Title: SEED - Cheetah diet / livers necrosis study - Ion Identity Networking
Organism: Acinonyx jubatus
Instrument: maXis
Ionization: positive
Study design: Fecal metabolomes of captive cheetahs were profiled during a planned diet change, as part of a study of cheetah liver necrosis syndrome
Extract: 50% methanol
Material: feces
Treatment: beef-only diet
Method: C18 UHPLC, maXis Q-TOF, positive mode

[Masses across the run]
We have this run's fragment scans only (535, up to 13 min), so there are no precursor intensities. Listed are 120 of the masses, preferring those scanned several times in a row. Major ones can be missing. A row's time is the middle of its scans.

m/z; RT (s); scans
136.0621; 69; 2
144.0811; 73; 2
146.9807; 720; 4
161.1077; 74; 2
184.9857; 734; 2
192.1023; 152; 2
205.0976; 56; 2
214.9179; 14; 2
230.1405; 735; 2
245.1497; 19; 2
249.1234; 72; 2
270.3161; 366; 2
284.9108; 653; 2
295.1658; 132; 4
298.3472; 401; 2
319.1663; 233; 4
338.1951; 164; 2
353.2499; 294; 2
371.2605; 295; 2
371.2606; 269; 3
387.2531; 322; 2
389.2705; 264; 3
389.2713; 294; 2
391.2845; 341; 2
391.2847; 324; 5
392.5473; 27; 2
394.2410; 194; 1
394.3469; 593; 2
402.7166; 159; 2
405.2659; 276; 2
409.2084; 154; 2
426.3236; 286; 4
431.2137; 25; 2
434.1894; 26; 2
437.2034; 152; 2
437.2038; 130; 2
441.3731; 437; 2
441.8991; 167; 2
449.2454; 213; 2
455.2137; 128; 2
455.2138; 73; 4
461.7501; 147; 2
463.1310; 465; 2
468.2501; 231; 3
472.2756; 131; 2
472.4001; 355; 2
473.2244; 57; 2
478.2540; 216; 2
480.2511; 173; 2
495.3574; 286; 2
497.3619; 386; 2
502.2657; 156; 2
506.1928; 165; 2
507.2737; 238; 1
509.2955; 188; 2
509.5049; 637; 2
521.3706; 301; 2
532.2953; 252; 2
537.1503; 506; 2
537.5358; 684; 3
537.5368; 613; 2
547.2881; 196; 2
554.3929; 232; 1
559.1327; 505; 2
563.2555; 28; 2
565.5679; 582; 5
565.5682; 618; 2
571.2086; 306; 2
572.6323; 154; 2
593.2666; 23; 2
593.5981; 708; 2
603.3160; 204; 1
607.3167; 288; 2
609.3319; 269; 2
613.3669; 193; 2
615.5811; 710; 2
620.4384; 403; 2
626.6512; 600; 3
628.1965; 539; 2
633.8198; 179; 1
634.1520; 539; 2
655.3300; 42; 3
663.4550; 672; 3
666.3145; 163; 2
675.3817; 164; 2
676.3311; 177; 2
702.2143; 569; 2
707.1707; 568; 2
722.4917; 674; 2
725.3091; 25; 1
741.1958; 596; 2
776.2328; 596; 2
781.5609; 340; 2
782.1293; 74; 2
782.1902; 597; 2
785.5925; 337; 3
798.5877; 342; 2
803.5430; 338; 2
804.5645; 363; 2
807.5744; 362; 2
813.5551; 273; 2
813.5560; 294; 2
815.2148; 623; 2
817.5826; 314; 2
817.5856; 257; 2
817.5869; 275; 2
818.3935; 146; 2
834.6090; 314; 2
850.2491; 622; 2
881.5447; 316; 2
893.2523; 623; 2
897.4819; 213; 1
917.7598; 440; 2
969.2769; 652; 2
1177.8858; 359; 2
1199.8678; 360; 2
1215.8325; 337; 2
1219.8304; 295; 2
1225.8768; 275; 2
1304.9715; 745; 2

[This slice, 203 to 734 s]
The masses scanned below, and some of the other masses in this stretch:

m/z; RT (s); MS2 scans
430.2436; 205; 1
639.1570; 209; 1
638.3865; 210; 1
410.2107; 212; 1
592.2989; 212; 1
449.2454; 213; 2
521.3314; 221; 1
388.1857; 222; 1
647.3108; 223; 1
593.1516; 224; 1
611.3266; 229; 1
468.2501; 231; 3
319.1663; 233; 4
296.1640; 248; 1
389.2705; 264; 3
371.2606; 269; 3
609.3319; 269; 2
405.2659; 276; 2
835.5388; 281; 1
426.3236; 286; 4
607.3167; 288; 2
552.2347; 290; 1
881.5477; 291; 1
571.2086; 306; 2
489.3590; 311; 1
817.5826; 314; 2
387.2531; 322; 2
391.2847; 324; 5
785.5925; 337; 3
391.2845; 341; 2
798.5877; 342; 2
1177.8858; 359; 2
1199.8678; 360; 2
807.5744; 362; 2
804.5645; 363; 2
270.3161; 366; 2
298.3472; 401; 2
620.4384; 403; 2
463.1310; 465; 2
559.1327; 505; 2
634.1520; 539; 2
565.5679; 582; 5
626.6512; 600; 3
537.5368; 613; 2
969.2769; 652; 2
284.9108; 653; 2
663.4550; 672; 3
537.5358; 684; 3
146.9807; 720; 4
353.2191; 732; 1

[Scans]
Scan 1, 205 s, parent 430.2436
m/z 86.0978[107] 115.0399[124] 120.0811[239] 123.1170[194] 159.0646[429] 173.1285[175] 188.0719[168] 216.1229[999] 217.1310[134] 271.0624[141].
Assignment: [M+H]+ of C21H35NO8, probably COC(=O)CCC(=O)OCCN1C(C)(C)CC(OC(=O)CCC(=O)OC)CC1(C)C. This scan alone may not settle the call.
Ranked candidates for C21H35NO8 [M+H]+: 0.72 COC(=O)CCC(=O)OCCN1C(C)(C)CC(OC(=O)CCC(=O)OC)CC1(C)C; 0.28 something else

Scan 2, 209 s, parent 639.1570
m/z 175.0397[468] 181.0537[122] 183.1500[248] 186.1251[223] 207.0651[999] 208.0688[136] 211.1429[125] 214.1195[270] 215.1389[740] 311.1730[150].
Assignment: Ion C28H31O17+, likely [M+H]+ of C28H30O17; structure open. This scan alone may not settle the call.

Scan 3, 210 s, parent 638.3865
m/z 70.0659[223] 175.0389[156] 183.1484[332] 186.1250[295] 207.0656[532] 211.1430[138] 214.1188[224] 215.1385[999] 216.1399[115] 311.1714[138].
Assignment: Peaks explained: 214.1188 C9H16N3O3+, 207.0656 C11H11O4+, 186.1250 C8H16N3O2+, 70.0659 C4H8N+. Tentative composition C30H52N7O8+.

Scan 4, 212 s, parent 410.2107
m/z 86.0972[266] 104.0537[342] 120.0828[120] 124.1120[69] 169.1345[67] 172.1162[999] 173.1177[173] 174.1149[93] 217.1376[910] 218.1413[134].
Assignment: Fragment formulas: 217.1376 C10H21N2OS+, 172.1162 C9H18NS+, 104.0537 C4H10NS+, 86.0972 C5H12N+. Ion C20H32N3O4S+, likely [M+H]+ of C20H31N3O4S; structure open. Class: Polypeptides.

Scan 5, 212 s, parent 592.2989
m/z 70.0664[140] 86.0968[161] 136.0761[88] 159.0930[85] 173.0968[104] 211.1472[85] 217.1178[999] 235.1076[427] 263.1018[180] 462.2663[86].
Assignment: Ion C28H42N5O9+, likely [M+H]+ of C28H41N5O9; structure open. This scan alone may not settle the call.

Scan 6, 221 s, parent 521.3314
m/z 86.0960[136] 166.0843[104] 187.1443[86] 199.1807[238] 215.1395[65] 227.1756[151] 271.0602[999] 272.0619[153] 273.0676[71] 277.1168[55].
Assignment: Tentative composition C27H45N4O6+. This scan alone may not settle the call.

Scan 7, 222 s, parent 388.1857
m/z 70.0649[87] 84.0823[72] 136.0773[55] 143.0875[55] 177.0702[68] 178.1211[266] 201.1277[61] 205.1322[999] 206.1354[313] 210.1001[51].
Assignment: By mass alone: 136.0773 C8H10NO+, 84.0823 C5H10N+, 70.0649 C4H8N+.

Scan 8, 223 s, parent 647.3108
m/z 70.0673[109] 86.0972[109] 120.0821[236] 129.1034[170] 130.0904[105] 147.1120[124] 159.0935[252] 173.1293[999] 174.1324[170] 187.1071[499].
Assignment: By mass alone: 129.1034 C6H13N2O+, 120.0821 C8H10N+, 86.0972 C5H12N+. Possible markers: 120.0821 (phenylalanine immonium).

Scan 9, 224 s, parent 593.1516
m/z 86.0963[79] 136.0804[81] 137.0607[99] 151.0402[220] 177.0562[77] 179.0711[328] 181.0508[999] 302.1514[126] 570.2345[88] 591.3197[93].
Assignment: By mass alone: 86.0963 C5H12N+.

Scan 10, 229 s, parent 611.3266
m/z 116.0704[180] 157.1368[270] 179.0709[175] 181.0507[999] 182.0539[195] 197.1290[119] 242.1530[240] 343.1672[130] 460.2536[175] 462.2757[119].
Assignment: By mass alone: 116.0704 C5H10NO2+.

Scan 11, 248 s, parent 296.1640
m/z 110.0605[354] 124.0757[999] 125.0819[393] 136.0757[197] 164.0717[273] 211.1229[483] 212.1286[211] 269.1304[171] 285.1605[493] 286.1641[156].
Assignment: Unknown.

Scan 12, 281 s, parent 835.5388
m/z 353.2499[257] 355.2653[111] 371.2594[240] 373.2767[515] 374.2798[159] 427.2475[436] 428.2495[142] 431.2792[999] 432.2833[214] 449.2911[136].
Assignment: Peaks explained: 373.2767 C24H37O3+, 353.2499 C24H33O2+. The ion is C48H76NaO10+. Class: Steroids and steroid derivatives.
Ranked candidates for C24H38O5 [2M+Na]+: 0.22 3-Dehydrocholic acid, CC(CCC(=O)O)C1CCC2C3C(O)CC4CC(=O)CCC4(C)C3CC(O)C12C; 0.78 something else

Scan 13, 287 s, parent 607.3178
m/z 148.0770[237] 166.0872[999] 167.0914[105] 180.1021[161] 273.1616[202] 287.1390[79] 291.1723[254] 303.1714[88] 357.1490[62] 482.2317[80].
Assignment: Fragment formulas: 291.1723 C16H23N2O3+, 166.0872 C9H12NO2+. Ion C33H43N4O7+, likely [M+H]+ of C33H42N4O7; structure open. Class: Tetrapyrroles and derivatives.

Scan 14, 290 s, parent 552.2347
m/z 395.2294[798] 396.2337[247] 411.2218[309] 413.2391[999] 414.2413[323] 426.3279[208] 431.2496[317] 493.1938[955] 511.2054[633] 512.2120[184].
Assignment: Tentative formulas, best first: C28H39KN3O4S+ 0.47.

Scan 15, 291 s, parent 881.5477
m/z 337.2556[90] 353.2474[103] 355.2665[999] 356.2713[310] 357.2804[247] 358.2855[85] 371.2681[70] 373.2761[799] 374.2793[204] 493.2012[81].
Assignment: Tentative composition C49H78NaO12+. This ion alone may not settle the call.

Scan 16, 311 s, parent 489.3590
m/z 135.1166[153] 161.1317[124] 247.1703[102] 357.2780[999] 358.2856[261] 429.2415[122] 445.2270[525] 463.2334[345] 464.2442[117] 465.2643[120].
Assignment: Peaks explained: 357.2780 C24H37O2+, 247.1703 C16H23O2+, 135.1166 C10H15+. Tentative composition C30H49O5+.

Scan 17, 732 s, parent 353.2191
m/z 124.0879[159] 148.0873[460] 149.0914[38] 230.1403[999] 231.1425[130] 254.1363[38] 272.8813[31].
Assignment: Tentative formulas, best first: C17H29N4O4+ 0.18.

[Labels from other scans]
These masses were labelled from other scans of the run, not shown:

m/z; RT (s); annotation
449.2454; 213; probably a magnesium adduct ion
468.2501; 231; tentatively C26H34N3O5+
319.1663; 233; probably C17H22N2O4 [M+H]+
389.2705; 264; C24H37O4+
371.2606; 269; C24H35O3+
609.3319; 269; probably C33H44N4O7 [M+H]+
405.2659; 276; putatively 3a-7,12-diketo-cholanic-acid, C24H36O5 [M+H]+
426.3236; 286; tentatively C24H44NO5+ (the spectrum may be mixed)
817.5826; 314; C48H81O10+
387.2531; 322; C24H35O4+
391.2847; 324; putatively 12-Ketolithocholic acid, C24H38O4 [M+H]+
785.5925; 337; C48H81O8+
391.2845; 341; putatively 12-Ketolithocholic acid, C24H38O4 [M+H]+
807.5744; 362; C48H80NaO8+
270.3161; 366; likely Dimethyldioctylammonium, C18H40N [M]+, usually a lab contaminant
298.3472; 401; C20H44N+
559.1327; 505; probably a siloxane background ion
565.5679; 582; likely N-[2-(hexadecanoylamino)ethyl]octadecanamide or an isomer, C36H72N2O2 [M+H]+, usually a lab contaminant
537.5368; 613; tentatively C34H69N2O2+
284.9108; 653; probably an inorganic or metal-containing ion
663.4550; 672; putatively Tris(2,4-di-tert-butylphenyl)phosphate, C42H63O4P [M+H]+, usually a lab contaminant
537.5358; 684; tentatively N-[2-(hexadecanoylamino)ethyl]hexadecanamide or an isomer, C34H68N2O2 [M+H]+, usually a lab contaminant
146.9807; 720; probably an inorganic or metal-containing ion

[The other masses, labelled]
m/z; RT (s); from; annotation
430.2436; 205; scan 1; likely COC(=O)CCC(=O)OCCN1C(C)(C)CC(OC(=O)CCC(=O)OC)CC1(C)C, C21H35NO8 [M+H]+, usually a lab contaminant
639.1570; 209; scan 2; probably C28H30O17 [M+H]+
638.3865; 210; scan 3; tentatively C30H52N7O8+
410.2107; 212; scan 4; probably C20H31N3O4S [M+H]+
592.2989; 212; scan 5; probably C28H41N5O9 [M+H]+
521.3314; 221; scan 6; tentatively C27H45N4O6+
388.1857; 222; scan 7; unknown
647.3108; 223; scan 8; unknown
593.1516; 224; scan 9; unknown
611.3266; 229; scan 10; unknown
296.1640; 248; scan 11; unknown
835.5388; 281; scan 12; C48H76NaO10+
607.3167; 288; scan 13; probably C33H42N4O7 [M+H]+
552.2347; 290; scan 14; unknown
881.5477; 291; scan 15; tentatively C49H78NaO12+
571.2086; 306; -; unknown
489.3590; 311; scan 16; tentatively C30H49O5+
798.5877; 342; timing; probably [2M+NH4]+ of the molecule that gives 391.2845 (putatively 12-Ketolithocholic acid)
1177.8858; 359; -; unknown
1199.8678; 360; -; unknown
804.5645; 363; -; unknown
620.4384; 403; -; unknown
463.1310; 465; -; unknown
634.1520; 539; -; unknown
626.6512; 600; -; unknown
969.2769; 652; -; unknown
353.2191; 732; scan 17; unknown

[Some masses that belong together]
- At 341 s, 2 masses probably come from one molecule, putatively 12-Ketolithocholic acid (C24H38O4): 391.2845 [M+H]+ and 798.5877 [2M+NH4]+.